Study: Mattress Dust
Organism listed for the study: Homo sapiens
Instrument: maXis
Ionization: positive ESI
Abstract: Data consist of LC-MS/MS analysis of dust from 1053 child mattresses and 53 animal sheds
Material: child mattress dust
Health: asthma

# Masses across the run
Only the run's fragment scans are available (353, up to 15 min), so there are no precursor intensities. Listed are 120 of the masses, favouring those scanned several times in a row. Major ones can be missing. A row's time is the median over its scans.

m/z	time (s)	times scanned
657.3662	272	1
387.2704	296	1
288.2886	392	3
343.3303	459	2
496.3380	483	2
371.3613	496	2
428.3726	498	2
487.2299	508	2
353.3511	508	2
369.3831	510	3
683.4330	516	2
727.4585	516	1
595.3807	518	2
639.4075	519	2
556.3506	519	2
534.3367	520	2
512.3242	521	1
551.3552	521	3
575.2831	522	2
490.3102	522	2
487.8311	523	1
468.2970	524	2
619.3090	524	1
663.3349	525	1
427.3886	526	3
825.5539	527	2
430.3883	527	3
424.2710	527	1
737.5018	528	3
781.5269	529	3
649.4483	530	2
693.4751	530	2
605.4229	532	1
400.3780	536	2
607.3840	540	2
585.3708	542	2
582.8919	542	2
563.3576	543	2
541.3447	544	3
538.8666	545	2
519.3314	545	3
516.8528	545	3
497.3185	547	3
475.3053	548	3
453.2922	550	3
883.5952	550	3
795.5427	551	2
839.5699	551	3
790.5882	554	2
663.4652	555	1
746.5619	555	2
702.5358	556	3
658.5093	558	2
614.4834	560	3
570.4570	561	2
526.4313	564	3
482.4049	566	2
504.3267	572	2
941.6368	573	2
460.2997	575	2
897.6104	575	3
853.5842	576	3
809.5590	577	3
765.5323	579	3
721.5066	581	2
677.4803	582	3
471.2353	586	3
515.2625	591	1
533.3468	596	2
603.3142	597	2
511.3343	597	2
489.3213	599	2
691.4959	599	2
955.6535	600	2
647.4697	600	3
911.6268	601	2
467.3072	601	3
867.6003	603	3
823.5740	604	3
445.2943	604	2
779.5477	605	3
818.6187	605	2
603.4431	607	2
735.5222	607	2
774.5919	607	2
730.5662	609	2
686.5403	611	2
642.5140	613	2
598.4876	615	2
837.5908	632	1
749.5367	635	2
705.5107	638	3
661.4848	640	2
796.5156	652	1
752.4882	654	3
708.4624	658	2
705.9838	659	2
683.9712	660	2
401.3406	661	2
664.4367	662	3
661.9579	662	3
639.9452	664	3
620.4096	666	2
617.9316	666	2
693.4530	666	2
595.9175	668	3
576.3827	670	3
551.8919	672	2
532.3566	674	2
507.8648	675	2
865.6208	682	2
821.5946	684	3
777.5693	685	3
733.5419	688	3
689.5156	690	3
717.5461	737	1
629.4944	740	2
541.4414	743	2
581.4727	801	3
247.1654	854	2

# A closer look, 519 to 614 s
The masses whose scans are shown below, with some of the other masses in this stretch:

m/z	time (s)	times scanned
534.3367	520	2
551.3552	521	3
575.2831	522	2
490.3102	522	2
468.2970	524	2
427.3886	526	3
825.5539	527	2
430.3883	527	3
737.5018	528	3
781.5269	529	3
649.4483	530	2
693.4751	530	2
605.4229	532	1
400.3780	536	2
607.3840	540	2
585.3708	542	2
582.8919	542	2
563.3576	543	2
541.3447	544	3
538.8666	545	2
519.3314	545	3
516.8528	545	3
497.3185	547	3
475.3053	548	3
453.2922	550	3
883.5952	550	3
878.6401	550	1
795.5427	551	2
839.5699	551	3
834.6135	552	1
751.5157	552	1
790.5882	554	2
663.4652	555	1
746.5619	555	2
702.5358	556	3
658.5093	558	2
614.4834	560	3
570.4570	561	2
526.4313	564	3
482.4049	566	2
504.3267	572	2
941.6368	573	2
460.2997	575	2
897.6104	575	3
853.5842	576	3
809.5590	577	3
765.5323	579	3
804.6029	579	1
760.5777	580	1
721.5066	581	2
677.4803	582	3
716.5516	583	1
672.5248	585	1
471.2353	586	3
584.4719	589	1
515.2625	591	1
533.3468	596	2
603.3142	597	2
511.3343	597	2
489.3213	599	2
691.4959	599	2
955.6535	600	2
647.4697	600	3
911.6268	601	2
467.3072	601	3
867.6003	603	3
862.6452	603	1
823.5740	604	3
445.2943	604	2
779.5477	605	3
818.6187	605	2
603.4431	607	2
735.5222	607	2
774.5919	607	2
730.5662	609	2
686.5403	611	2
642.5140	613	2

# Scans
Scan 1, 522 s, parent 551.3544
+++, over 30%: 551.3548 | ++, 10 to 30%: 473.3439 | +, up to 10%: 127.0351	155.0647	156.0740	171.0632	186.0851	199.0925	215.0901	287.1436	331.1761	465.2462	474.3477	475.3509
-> Tentative composition C29H52NaO8+.

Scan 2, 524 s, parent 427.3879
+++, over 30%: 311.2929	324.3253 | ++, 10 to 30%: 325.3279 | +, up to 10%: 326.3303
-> [M+H]+ of C25H50N2O3; a weak lead is carboxymethyl-dimethyl-[3-(octadecanoylamino)propyl]azanium, CCCCCCCCCCCCCCCCCC(=O)NCCC[N+](C)(C)CC(=O)[O-] or something close to it.
Assigned peaks:
  m/z 311.2929 C20H39O2+ (C5H12N2O lost)
  m/z 324.3253 C21H42NO+ (C4H9NO2 lost)

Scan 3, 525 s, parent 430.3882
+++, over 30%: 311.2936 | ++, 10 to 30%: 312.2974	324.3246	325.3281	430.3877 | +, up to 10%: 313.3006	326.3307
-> [M]+ of C25H52NO4; a weak lead is bis(2-hydroxyethyl)-methyl-(2-octadecanoyloxyethyl)azanium, CCCCCCCCCCCCCCCCCC(=O)OCC[N+](C)(CCO)CCO or something close to it.
Assigned peaks:
  m/z 311.2936 C20H39O2+ (C5H13NO2 lost)
  m/z 324.3246 C21H42NO+ (C4H10O3 lost)
  m/z 430.3877 C25H52NO4+ precursor

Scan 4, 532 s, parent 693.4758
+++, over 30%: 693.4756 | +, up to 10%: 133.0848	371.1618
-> Ion formula C34H70NaO12+; adduct and structure open. Another ion of the same compound would help confirm this.

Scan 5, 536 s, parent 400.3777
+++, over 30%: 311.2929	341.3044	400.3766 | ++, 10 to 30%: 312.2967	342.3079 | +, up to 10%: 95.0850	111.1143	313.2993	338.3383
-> C24H50NO3+; most likely C24H50NO3 as [M]+. No structure assigned.
Assigned peaks:
  m/z 95.0850 C7H11+
  m/z 311.2929 C20H39O2+ (C4H11NO lost)
  m/z 341.3044 C21H41O3+ (C3H9N lost)
  m/z 400.3766 C24H50NO3+ precursor

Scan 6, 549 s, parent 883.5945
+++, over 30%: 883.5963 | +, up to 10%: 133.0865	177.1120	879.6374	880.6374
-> Tentative composition C43H88NaO16+. Another ion of the same compound would help confirm this.

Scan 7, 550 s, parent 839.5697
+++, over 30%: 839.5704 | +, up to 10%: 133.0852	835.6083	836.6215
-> Ion formula C41H84NaO15+; adduct and structure open. Another ion of the same compound would help confirm this.

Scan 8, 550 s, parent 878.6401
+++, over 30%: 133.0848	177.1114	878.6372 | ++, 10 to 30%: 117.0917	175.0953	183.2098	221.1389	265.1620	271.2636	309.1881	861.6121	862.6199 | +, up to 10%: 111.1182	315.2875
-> Tentative composition C43H92NO16+.
Assigned peaks:
  m/z 111.1182 C8H15+
  m/z 117.0917 C6H13O2+
  m/z 175.0953 C8H15O4+
  m/z 183.2098 C13H27+
  m/z 221.1389 C10H21O5+
  m/z 265.1620 C12H25O6+
  m/z 271.2636 C17H35O2+
  m/z 315.2875 C19H39O3+
  m/z 861.6121 C43H89O16+ (NH3 lost)
  m/z 878.6372 C43H92NO16+ precursor
Ranked candidates for C43H88O16 [M+NH4]+:
  42% CCCCCCCCCCCCCOCCOCCOCCOCCOCCOCCOCCOCCOCCOCCOCCOCCOCCOCCOCCO
  7% CC(C)CCCCCCCCCCOCCOCCOCCOCCOCCOCCOCCOCCOCCOCCOCCOCCOCCOCCOCCO
  51% something else

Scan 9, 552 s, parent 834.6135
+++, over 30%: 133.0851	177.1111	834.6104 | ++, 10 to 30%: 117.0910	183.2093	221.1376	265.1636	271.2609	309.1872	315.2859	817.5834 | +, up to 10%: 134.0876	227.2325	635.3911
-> C41H88NO15+; most likely C41H84O15 as [M+NH4]+. No structure assigned.
Assigned peaks:
  m/z 117.0910 C6H13O2+
  m/z 183.2093 C13H27+
  m/z 221.1376 C10H21O5+
  m/z 265.1636 C12H25O6+
  m/z 271.2609 C17H35O2+
  m/z 315.2859 C19H39O3+
  m/z 635.3911 C28H59O15+ (C13H29N lost)
  m/z 817.5834 C41H85O15+ (NH3 lost)
  m/z 834.6104 C41H88NO15+ precursor
Ranked candidates for C41H84O15 [M+NH4]+:
  28% CCCCCCCCCCCCCOCCOCCOCCOCCOCCOCCOCCOCCOCCOCCOCCOCCOCCOCCO
  10% CC(C)CCCCCCCCCCOCCOCCOCCOCCOCCOCCOCCOCCOCCOCCOCCOCCOCCOCCO
  62% something else

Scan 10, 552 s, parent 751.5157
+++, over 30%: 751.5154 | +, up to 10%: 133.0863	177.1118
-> C37H76NaO13+; most likely C37H76O13 as [M+Na]+. No structure assigned. Class: Organooxygen compounds. Another ion of the same compound would help confirm this.

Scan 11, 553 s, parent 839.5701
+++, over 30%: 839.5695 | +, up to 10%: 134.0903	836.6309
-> Comes out with scan 9, and together they fit one molecule, C41H84O15, as [M+NH4]+ there and [M+Na]+ here. The ion is then C41H84NaO15+.

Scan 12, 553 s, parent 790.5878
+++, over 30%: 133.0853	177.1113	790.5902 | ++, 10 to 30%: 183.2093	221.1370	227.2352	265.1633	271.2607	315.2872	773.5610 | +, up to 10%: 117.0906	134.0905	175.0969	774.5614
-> Tentative composition C39H84NO14+.
Assigned peaks:
  m/z 117.0906 C6H13O2+
  m/z 175.0969 C8H15O4+
  m/z 183.2093 C13H27+
  m/z 221.1370 C10H21O5+
  m/z 227.2352 C15H31O+
  m/z 265.1633 C12H25O6+
  m/z 271.2607 C17H35O2+
  m/z 315.2872 C19H39O3+
  m/z 773.5610 C39H81O14+ (NH3 lost)
  m/z 790.5902 C39H84NO14+ precursor
Ranked candidates for C39H80O14 [M+NH4]+:
  22% CCCCCCCCCCCCCOCCOCCOCCOCCOCCOCCOCCOCCOCCOCCOCCOCCOCCO
  4% CC(C)CCCCCCCCCCOCCOCCOCCOCCOCCOCCOCCOCCOCCOCCOCCOCCOCCO
  74% something else

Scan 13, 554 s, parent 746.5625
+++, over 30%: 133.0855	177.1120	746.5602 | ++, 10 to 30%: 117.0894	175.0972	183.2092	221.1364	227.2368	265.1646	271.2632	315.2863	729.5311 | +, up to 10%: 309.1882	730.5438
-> Elutes with scan 10, and the two masses fit one molecule, C37H76O13, as [M+Na]+ there and [M+NH4]+ here. So this ion is probably C37H80NO13+.
Assigned peaks:
  m/z 117.0894 C6H13O2+
  m/z 175.0972 C8H15O4+
  m/z 183.2092 C13H27+
  m/z 221.1364 C10H21O5+
  m/z 227.2368 C15H31O+
  m/z 265.1646 C12H25O6+
  m/z 271.2632 C17H35O2+
  m/z 315.2863 C19H39O3+
  m/z 729.5311 C37H77O13+ (NH3 lost)
  m/z 746.5602 C37H80NO13+ precursor
Ranked candidates for C37H76O13 [M+NH4]+:
  28% CCCCCCCCCCCCCOCCOCCOCCOCCOCCOCCOCCOCCOCCOCCOCCOCCO
  4% CC(C)CCCCCCCCCCOCCOCCOCCOCCOCCOCCOCCOCCOCCOCCOCCOCCO
  3% CCCCCCC(CCCCC)COCCOCCOCCOCCOCCOCCOCCOCCOCCOCCOCCOCCO
  65% something else

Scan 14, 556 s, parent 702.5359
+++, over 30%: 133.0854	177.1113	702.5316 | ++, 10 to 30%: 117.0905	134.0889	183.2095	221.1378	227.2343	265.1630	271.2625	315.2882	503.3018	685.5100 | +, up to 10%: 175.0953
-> C35H76NO12+; most likely C35H72O12 as [M+NH4]+. No structure assigned. Class: Organooxygen compounds.
Assigned peaks:
  m/z 117.0905 C6H13O2+
  m/z 175.0953 C8H15O4+
  m/z 183.2095 C13H27+
  m/z 221.1378 C10H21O5+
  m/z 227.2343 C15H31O+
  m/z 265.1630 C12H25O6+
  m/z 271.2625 C17H35O2+
  m/z 315.2882 C19H39O3+
  m/z 503.3018 C22H47O12+ (C13H29N lost)
  m/z 685.5100 C35H73O12+ (NH3 lost)
  m/z 702.5316 C35H76NO12+ precursor
Ranked candidates for C35H72O12 [M+NH4]+:
  32% CCCCCCCCCCCCCOCCOCCOCCOCCOCCOCCOCCOCCOCCOCCOCCO
  4% CC(C)CCCCCCCCCCOCCOCCOCCOCCOCCOCCOCCOCCOCCOCCOCCO
  64% something else

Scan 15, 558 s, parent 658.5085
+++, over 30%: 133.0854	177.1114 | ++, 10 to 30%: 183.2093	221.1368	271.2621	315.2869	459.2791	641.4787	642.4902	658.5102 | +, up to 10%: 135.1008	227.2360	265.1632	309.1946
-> [M+NH4]+ of C33H68O11; a weak lead is C13-Alcohol-10-ethoxylate, CCCCCCCCCCCCCOCCOCCOCCOCCOCCOCCOCCOCCOCCOCCO or something close to it.
Assigned peaks:
  m/z 135.1008 C6H15O3+
  m/z 183.2093 C13H27+
  m/z 221.1368 C10H21O5+
  m/z 227.2360 C15H31O+
  m/z 265.1632 C12H25O6+
  m/z 271.2621 C17H35O2+
  m/z 315.2869 C19H39O3+
  m/z 459.2791 C20H43O11+ (C13H29N lost)
  m/z 641.4787 C33H69O11+ (NH3 lost)
  m/z 658.5102 C33H72NO11+ precursor
Ranked candidates for C33H68O11 [M+NH4]+:
  41% C13-Alcohol-10-ethoxylate, CCCCCCCCCCCCCOCCOCCOCCOCCOCCOCCOCCOCCOCCOCCO
  4% CC(C)CCCCCCCCCCOCCOCCOCCOCCOCCOCCOCCOCCOCCOCCO
  55% something else

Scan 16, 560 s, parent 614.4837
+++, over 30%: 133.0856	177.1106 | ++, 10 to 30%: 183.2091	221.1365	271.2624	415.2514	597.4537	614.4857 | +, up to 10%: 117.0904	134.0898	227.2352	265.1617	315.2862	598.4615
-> [M+NH4]+ of C31H64O10; a weak lead is CCCCCCCCCCCCCOCCOCCOCCOCCOCCOCCOCCOCCOCCO or something close to it.
Assigned peaks:
  m/z 117.0904 C6H13O2+
  m/z 183.2091 C13H27+
  m/z 221.1365 C10H21O5+
  m/z 227.2352 C15H31O+
  m/z 265.1617 C12H25O6+
  m/z 271.2624 C17H35O2+
  m/z 315.2862 C19H39O3+
  m/z 415.2514 C18H39O10+ (C13H29N lost)
  m/z 597.4537 C31H65O10+ (NH3 lost)
  m/z 614.4857 C31H68NO10+ precursor
Ranked candidates for C31H64O10 [M+NH4]+:
  37% CCCCCCCCCCCCCOCCOCCOCCOCCOCCOCCOCCOCCOCCO
  6% CC(C)CCCCCCCCCCOCCOCCOCCOCCOCCOCCOCCOCCOCCO
  4% CCCCCCCCCCC(C)COCCOCCOCCOCCOCCOCCOCCOCCOCCO
  53% something else

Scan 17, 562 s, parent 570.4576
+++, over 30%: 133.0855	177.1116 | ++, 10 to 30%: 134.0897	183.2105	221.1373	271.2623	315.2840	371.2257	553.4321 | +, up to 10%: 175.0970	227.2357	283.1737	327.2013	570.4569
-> C29H64NO9+; most likely C29H60O9 as [M+NH4]+. No structure assigned. Class: Organooxygen compounds.
Assigned peaks:
  m/z 175.0970 C8H15O4+
  m/z 183.2105 C13H27+
  m/z 221.1373 C10H21O5+
  m/z 227.2357 C15H31O+
  m/z 271.2623 C17H35O2+
  m/z 283.1737 C12H27O7+
  m/z 327.2013 C14H31O8+
  m/z 371.2257 C16H35O9+ (C13H29N lost)
  m/z 553.4321 C29H61O9+ (NH3 lost)
  m/z 570.4569 C29H64NO9+ precursor
Ranked candidates for C29H60O9 [M+NH4]+:
  32% CCCCCCCCCCCCCOCCOCCOCCOCCOCCOCCOCCOCCO
  7% CC(C)CCCCCCCCCCOCCOCCOCCOCCOCCOCCOCCOCCO
  61% something else

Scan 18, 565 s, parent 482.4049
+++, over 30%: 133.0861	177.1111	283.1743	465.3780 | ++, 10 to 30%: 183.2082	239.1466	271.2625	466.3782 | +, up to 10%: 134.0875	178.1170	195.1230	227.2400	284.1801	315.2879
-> C25H56NO7+; most likely C25H52O7 as [M+NH4]+. No structure assigned.
Assigned peaks:
  m/z 195.1230 C8H19O5+
  m/z 239.1466 C10H23O6+
  m/z 283.1743 C12H27O7+ (C13H29N lost)
  m/z 465.3780 C25H53O7+ (NH3 lost)
  m/z 466.3782 C24H52NO7+ (CH4 lost)
Ranked candidates for C25H52O7 [M+NH4]+:
  24% CCCCCCCCCCCCCOCCOCCOCCOCCOCCOCCO
  8% CCCCCCCCCCCC(C)OCCOCCOCCOCCOCCOCCO (in silico)
  68% something else

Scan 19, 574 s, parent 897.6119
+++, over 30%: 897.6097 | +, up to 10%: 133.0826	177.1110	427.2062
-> Ion formula C44H90NaO16+; adduct and structure open. Another ion of the same compound would help confirm this.

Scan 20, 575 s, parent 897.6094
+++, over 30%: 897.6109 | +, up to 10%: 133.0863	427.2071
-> C44H90NaO16+; most likely C44H90O16 as [M+Na]+. No structure assigned. Another ion of the same compound would help confirm this.

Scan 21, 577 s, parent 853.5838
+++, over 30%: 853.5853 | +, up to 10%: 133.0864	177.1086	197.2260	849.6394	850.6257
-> Ion formula C42H86NaO15+; adduct and structure open. Another ion of the same compound would help confirm this.

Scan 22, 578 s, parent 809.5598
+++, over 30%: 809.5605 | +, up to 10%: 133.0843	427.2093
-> C40H82NaO14+; most likely C40H82O14 as [M+Na]+. No structure assigned. Another ion of the same compound would help confirm this.

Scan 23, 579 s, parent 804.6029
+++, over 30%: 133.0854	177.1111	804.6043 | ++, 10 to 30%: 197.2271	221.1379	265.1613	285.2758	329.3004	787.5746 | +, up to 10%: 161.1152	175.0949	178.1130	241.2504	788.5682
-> Appears at about the same time as scan 22, and the two masses fit one molecule, C40H82O14, as [M+Na]+ there and [M+NH4]+ here. That would make the ion C40H86NO14+.
Assigned peaks:
  m/z 175.0949 C8H15O4+
  m/z 197.2271 C14H29+
  m/z 221.1379 C10H21O5+
  m/z 241.2504 C16H33O+
  m/z 285.2758 C18H37O2+
  m/z 787.5746 C40H83O14+ (NH3 lost)
  m/z 788.5682 C39H82NO14+ (CH4 lost)
  m/z 804.6043 C40H86NO14+ precursor
Ranked candidates for C40H82O14 [M+NH4]+:
  21% CCCCCCCCCCCCCCOCCOCCOCCOCCOCCOCCOCCOCCOCCOCCOCCOCCOCCO
  79% something else

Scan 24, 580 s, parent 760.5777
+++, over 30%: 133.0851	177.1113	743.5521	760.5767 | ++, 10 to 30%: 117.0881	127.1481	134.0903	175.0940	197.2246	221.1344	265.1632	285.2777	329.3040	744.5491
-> [M+NH4]+ of C38H78O13; a weak lead is CCCCCCCCCCCCCCOCCOCCOCCOCCOCCOCCOCCOCCOCCOCCOCCOCCO or something close to it.
Assigned peaks:
  m/z 127.1481 C9H19+
  m/z 197.2246 C14H29+
  m/z 221.1344 C17H17+
  m/z 265.1632 C12H25O6+
  m/z 285.2777 C18H37O2+
  m/z 329.3040 C20H41O3+
  m/z 743.5521 C38H79O13+ (NH3 lost)
  m/z 744.5491 C37H78NO13+ (CH4 lost)
  m/z 760.5767 C38H82NO13+ precursor
Ranked candidates for C38H78O13 [M+NH4]+:
  38% CCCCCCCCCCCCCCOCCOCCOCCOCCOCCOCCOCCOCCOCCOCCOCCOCCO
  62% something else

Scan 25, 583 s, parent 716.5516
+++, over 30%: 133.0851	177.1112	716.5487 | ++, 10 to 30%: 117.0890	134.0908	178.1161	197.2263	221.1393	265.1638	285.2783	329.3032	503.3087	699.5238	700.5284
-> C36H78NO12+; most likely C36H74O12 as [M+NH4]+. No structure assigned. Class: Organooxygen compounds.
Assigned peaks:
  m/z 117.0890 C6H13O2+
  m/z 197.2263 C14H29+
  m/z 221.1393 C10H21O5+
  m/z 265.1638 C12H25O6+
  m/z 285.2783 C18H37O2+
  m/z 329.3032 C20H41O3+
  m/z 503.3087 C22H47O12+
  m/z 699.5238 C36H75O12+ (NH3 lost)
  m/z 716.5487 C36H78NO12+ precursor
Ranked candidates for C36H74O12 [M+NH4]+:
  43% CCCCCCCCCCCCCCOCCOCCOCCOCCOCCOCCOCCOCCOCCOCCOCCO
  57% something else

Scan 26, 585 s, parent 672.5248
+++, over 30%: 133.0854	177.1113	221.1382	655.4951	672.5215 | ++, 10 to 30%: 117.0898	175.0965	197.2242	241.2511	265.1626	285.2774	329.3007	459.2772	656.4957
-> [M+NH4]+ of C34H70O11; a weak lead is CCCCCCCCCCCCCCOCCOCCOCCOCCOCCOCCOCCOCCOCCOCCO or something close to it. Class: Organooxygen compounds.
Assigned peaks:
  m/z 117.0898 C6H13O2+
  m/z 175.0965 C8H15O4+
  m/z 197.2242 C14H29+
  m/z 221.1382 C10H21O5+
  m/z 241.2511 C16H33O+
  m/z 265.1626 C12H25O6+
  m/z 285.2774 C18H37O2+
  m/z 459.2772 C20H43O11+
  m/z 655.4951 C34H71O11+ (NH3 lost)
  m/z 672.5215 C34H74NO11+ precursor

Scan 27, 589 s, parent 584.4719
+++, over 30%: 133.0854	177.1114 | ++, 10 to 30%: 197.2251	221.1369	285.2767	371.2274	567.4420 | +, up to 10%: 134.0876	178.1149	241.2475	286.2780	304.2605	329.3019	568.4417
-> [M+NH4]+ of C30H62O9; a weak lead is CCCCCCCCCCCCCCOCCOCCOCCOCCOCCOCCOCCOCCO or something close to it.
Assigned peaks:
  m/z 197.2251 C14H29+
  m/z 221.1369 C10H21O5+
  m/z 285.2767 C18H37O2+
  m/z 371.2274 C16H35O9+
  m/z 567.4420 C30H63O9+ (NH3 lost)
  m/z 568.4417 C29H62NO9+ (CH4 lost)

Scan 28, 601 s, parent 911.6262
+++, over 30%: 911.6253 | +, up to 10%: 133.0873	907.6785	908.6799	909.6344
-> Ion formula C45H92NaO16+; adduct and structure open. Another ion of the same compound would help confirm this.

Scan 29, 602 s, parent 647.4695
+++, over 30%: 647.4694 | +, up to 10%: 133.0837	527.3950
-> C33H68NaO10+; most likely C33H68O10 as [M+Na]+. No structure assigned. This scan alone may not settle the call.
Ranked candidates for C33H68O10 [M+Na]+:
  17% CCCCCCCCCCCCCCCOCCOCCOCCOCCOCCOCCOCCOCCOCCO
  7% CCCCCCCCCCCCOCC(C)OCC(C)OCC(C)OCCOCCOCCOCCOCCOCCO
  6% CCCCCCCCCCCCCOCCOCCOCCOCCOCCOCCOCCOCCOCCOCC
  70% something else

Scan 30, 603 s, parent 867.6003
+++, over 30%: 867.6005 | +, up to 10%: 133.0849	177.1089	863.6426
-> [M+Na]+ of C43H88O15; a weak lead is CCCCCCCCCCCCCCCOCCOCCOCCOCCOCCOCCOCCOCCOCCOCCOCCOCCOCCOCCO or something close to it.

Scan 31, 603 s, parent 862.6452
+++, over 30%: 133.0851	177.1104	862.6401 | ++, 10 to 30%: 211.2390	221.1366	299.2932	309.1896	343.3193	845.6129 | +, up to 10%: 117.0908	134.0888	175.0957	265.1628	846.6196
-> Appears at about the same time as scan 30, and together they fit one molecule, C43H88O15, as [M+Na]+ there and [M+NH4]+ here. [M+NH4]+ of C43H88O15; a weak lead is CCCCCCCCCCCCCCCOCCOCCOCCOCCOCCOCCOCCOCCOCCOCCOCCOCCOCCOCCO or something close to it.
Assigned peaks:
  m/z 117.0908 C6H13O2+
  m/z 175.0957 C8H15O4+
  m/z 221.1366 C10H21O5+
  m/z 265.1628 C12H25O6+
  m/z 299.2932 C19H39O2+
  m/z 309.1896 C14H29O7+
  m/z 343.3193 C21H43O3+
  m/z 845.6129 C43H89O15+ (NH3 lost)
  m/z 846.6196 C42H88NO15+ (CH4 lost)
  m/z 862.6401 C43H92NO15+ precursor
Ranked candidates for C43H88O15 [M+NH4]+:
  29% CCCCCCCCCCCCCCCOCCOCCOCCOCCOCCOCCOCCOCCOCCOCCOCCOCCOCCOCCO
  71% something else

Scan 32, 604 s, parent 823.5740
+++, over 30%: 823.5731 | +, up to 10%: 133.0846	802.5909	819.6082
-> Tentative composition C41H84NaO14+. Another ion of the same compound would help confirm this.

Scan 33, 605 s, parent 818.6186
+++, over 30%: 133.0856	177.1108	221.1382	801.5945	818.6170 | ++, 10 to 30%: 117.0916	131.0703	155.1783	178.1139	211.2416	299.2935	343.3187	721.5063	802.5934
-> [M+NH4]+ of C41H84O14; a weak lead is CCCCCCCCCCCCCCCOCCOCCOCCOCCOCCOCCOCCOCCOCCOCCOCCOCCOCCO or something close to it.
Assigned peaks:
  m/z 117.0916 C6H13O2+
  m/z 131.0703 C6H11O3+
  m/z 155.1783 C11H23+
  m/z 211.2416 C15H31+
  m/z 221.1382 C10H21O5+
  m/z 299.2935 C19H39O2+
  m/z 343.3187 C21H43O3+
  m/z 801.5945 C41H85O14+ (NH3 lost)
  m/z 802.5934 C40H84NO14+ (CH4 lost)
  m/z 818.6170 C41H88NO14+ precursor
Ranked candidates for C41H84O14 [M+NH4]+:
  38% CCCCCCCCCCCCCCCOCCOCCOCCOCCOCCOCCOCCOCCOCCOCCOCCOCCOCCO
  62% something else

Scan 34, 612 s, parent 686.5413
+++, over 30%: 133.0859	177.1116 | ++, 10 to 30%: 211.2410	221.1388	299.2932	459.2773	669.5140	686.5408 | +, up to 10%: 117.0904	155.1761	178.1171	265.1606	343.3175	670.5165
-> C35H76NO11+; most likely C35H72O11 as [M+NH4]+. No structure assigned. This scan alone may not settle the call.
Assigned peaks:
  m/z 117.0904 C6H13O2+
  m/z 211.2410 C15H31+
  m/z 221.1388 C10H21O5+
  m/z 265.1606 C19H21O+
  m/z 299.2932 C19H39O2+
  m/z 343.3175 C21H43O3+
  m/z 459.2773 C20H43O11+
  m/z 669.5140 C35H73O11+ (NH3 lost)
  m/z 686.5408 C35H76NO11+ precursor
Ranked candidates for C35H72O11 [M+NH4]+:
  33% CCCCCCCCCCCCCCCOCCOCCOCCOCCOCCOCCOCCOCCOCCOCCO
  67% something else

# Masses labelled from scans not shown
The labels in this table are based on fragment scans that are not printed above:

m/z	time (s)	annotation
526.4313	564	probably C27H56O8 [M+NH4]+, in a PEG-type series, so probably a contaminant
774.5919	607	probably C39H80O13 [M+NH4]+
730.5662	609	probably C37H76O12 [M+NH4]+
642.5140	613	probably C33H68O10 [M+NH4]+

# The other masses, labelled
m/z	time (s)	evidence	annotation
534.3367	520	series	probably a PEG-type polymer or detergent, one of a series 44.026 Da apart in neutral mass
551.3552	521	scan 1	tentatively C29H52NaO8+, in a PEG-type series, so probably a contaminant
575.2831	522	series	probably a PEG-type polymer or detergent, one of a series 44.026 Da apart in neutral mass
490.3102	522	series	probably a PEG-type polymer or detergent, one of a series 44.026 Da apart in neutral mass
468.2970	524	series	probably a PEG-type polymer or detergent, one of a series 44.026 Da apart in neutral mass
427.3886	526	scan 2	tentatively carboxymethyl-dimethyl-[3-(octadecanoylamino)propyl]azanium or an isomer, C25H50N2O3 [M+H]+, usually a lab contaminant
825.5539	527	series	probably a PEG-type polymer or detergent, one of a series 44.026 Da apart in neutral mass
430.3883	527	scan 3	tentatively bis(2-hydroxyethyl)-methyl-(2-octadecanoyloxyethyl)azanium or an isomer, C25H52NO4 [M]+, usually a lab contaminant
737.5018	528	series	probably a PEG-type polymer or detergent, one of a series 44.026 Da apart in neutral mass
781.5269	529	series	probably a PEG-type polymer or detergent, one of a series 44.026 Da apart in neutral mass
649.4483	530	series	probably a PEG-type polymer or detergent, one of a series 44.026 Da apart in neutral mass
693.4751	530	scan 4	probably C34H70NaO12+, in a PEG-type series, so probably a contaminant
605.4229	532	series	probably a PEG-type polymer or detergent, one of a series 44.026 Da apart in neutral mass
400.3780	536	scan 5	probably C24H50NO3 [M]+
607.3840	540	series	probably a PEG-type polymer or detergent, one of a series 44.026 Da apart in neutral mass
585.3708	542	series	probably a PEG-type polymer or detergent, one of a series 44.026 Da apart in neutral mass
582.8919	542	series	probably a PEG-type polymer or detergent, one of a series 44.026 Da apart in neutral mass
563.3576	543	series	probably a PEG-type polymer or detergent, one of a series 44.026 Da apart in neutral mass
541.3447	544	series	probably a PEG-type polymer or detergent, one of a series 44.026 Da apart in neutral mass
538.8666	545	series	probably a PEG-type polymer or detergent, one of a series 44.026 Da apart in neutral mass
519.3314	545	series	probably a PEG-type polymer or detergent, one of a series 44.026 Da apart in neutral mass
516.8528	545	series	probably a PEG-type polymer or detergent, one of a series 44.026 Da apart in neutral mass
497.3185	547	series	probably a PEG-type polymer or detergent, one of a series 44.026 Da apart in neutral mass
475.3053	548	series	probably a PEG-type polymer or detergent, one of a series 44.026 Da apart in neutral mass
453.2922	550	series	probably a PEG-type polymer or detergent, one of a series 44.026 Da apart in neutral mass
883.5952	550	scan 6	tentatively C43H88NaO16+, in a PEG-type series, so probably a contaminant
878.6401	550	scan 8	tentatively C43H92NO16+, in a PEG-type series, so probably a contaminant
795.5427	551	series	probably a PEG-type polymer or detergent, one of a series 44.026 Da apart in neutral mass
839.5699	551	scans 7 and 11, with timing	probably [M+Na]+ of the molecule that gives 834.6135 (C41H84O15), in a PEG-type series, so probably a contaminant
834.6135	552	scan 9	probably C41H84O15 [M+NH4]+, in a PEG-type series, so probably a contaminant
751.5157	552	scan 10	probably C37H76O13 [M+Na]+, in a PEG-type series, so probably a contaminant
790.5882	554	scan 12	tentatively C39H84NO14+, in a PEG-type series, so probably a contaminant
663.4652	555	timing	probably [M+Na]+ of the molecule that gives 658.5093 (tentatively C13-Alcohol-10-ethoxylate or an isomer), usually a lab contaminant
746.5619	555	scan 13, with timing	probably [M+NH4]+ of the molecule that gives 751.5157 (C37H76O13), in a PEG-type series, so probably a contaminant
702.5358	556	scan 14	probably C35H72O12 [M+NH4]+, in a PEG-type series, so probably a contaminant
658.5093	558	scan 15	tentatively C13-Alcohol-10-ethoxylate or an isomer, C33H68O11 [M+NH4]+, usually a lab contaminant
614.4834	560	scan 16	tentatively CCCCCCCCCCCCCOCCOCCOCCOCCOCCOCCOCCOCCOCCO or an isomer, C31H64O10 [M+NH4]+, usually a lab contaminant
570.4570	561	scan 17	probably C29H60O9 [M+NH4]+, in a PEG-type series, so probably a contaminant
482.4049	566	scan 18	probably C25H52O7 [M+NH4]+, in a PEG-type series, so probably a contaminant
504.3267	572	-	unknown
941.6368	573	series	probably a PEG-type polymer or detergent, one of a series 44.026 Da apart in neutral mass
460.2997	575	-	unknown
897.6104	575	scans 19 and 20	probably C44H90O16 [M+Na]+, in a PEG-type series, so probably a contaminant
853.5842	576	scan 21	probably C42H86NaO15+, in a PEG-type series, so probably a contaminant
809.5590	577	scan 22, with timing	probably [M+Na]+ of the molecule that gives 804.6029 (C40H82O14)
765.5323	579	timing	probably [M+Na]+ of the molecule that gives 760.5777 (C38H78O13), usually a lab contaminant
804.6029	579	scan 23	probably C40H82O14 [M+NH4]+
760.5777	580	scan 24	tentatively CCCCCCCCCCCCCCOCCOCCOCCOCCOCCOCCOCCOCCOCCOCCOCCOCCO or an isomer, C38H78O13 [M+NH4]+, usually a lab contaminant
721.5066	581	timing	probably [M+Na]+ of the molecule that gives 716.5516 (C36H74O12)
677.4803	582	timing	probably [M+Na]+ of the molecule that gives 672.5248 (C34H70O11), usually a lab contaminant
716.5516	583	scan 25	probably C36H74O12 [M+NH4]+
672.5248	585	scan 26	tentatively CCCCCCCCCCCCCCOCCOCCOCCOCCOCCOCCOCCOCCOCCOCCO or an isomer, C34H70O11 [M+NH4]+, usually a lab contaminant
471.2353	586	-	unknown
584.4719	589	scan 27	tentatively CCCCCCCCCCCCCCOCCOCCOCCOCCOCCOCCOCCOCCO or an isomer, C30H62O9 [M+NH4]+, usually a lab contaminant
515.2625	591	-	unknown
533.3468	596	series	probably a PEG-type polymer or detergent, one of a series 44.026 Da apart in neutral mass
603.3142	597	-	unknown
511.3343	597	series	probably a PEG-type polymer or detergent, one of a series 44.026 Da apart in neutral mass
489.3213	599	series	probably a PEG-type polymer or detergent, one of a series 44.026 Da apart in neutral mass
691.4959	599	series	probably a PEG-type polymer or detergent, one of a series 44.026 Da apart in neutral mass
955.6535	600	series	probably a PEG-type polymer or detergent, one of a series 44.026 Da apart in neutral mass
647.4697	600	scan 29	probably C33H68O10 [M+Na]+, in a PEG-type series, so probably a contaminant
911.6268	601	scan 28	probably C45H92NaO16+, in a PEG-type series, so probably a contaminant
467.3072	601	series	probably a PEG-type polymer or detergent, one of a series 44.026 Da apart in neutral mass
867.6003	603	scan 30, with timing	probably [M+Na]+ of the molecule that gives 862.6452 (C43H88O15), usually a lab contaminant
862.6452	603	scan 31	tentatively CCCCCCCCCCCCCCCOCCOCCOCCOCCOCCOCCOCCOCCOCCOCCOCCOCCOCCOCCO or an isomer, C43H88O15 [M+NH4]+, usually a lab contaminant
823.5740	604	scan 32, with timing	probably [M+Na]+ of the molecule that gives 818.6187 (C41H84O14), usually a lab contaminant
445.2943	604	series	probably a PEG-type polymer or detergent, one of a series 44.026 Da apart in neutral mass
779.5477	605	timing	probably [M+Na]+ of the molecule that gives 774.5919 (C39H80O13)
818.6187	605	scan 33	tentatively CCCCCCCCCCCCCCCOCCOCCOCCOCCOCCOCCOCCOCCOCCOCCOCCOCCOCCO or an isomer, C41H84O14 [M+NH4]+, usually a lab contaminant
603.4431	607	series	probably a PEG-type polymer or detergent, one of a series 44.026 Da apart in neutral mass
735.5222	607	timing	probably [M+Na]+ of the molecule that gives 730.5662 (C37H76O12)
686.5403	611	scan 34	probably C35H72O11 [M+NH4]+

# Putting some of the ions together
- At 552 s, 2 masses probably come from one molecule, C41H84O15, in a PEG-type series, so probably a contaminant: 834.6135 [M+NH4]+ and 839.5699 [M+Na]+.
- At 552 s, 2 masses probably come from one molecule, C37H76O13, in a PEG-type series, so probably a contaminant: 751.5157 [M+Na]+ and 746.5619 [M+NH4]+.
- At 558 s, 2 masses probably come from one molecule, tentatively C13-Alcohol-10-ethoxylate or an isomer (C33H68O11), usually a lab contaminant: 658.5093 [M+NH4]+ and 663.4652 [M+Na]+.
- At 579 s, 2 masses probably come from one molecule, C40H82O14: 804.6029 [M+NH4]+ and 809.5590 [M+Na]+.
- At 580 s, 2 masses probably come from one molecule, tentatively CCCCCCCCCCCCCCOCCOCCOCCOCCOCCOCCOCCOCCOCCOCCOCCOCCO or an isomer (C38H78O13), usually a lab contaminant: 760.5777 [M+NH4]+ and 765.5323 [M+Na]+.
- At 583 s, 2 masses probably come from one molecule, C36H74O12: 716.5516 [M+NH4]+ and 721.5066 [M+Na]+.
- At 585 s, 2 masses probably come from one molecule, tentatively CCCCCCCCCCCCCCOCCOCCOCCOCCOCCOCCOCCOCCOCCOCCO or an isomer (C34H70O11), usually a lab contaminant: 672.5248 [M+NH4]+ and 677.4803 [M+Na]+.
- At 603 s, 2 masses probably come from one molecule, tentatively CCCCCCCCCCCCCCCOCCOCCOCCOCCOCCOCCOCCOCCOCCOCCOCCOCCOCCOCCO or an isomer (C43H88O15), usually a lab contaminant: 862.6452 [M+NH4]+ and 867.6003 [M+Na]+.
- At 605 s, 2 masses probably come from one molecule, tentatively CCCCCCCCCCCCCCCOCCOCCOCCOCCOCCOCCOCCOCCOCCOCCOCCOCCOCCO or an isomer (C41H84O14), usually a lab contaminant: 818.6187 [M+NH4]+ and 823.5740 [M+Na]+.
- At 607 s, 2 masses probably come from one molecule, C39H80O13: 774.5919 [M+NH4]+ and 779.5477 [M+Na]+.
- At 609 s, 2 masses probably come from one molecule, C37H76O12: 730.5662 [M+NH4]+ and 735.5222 [M+Na]+.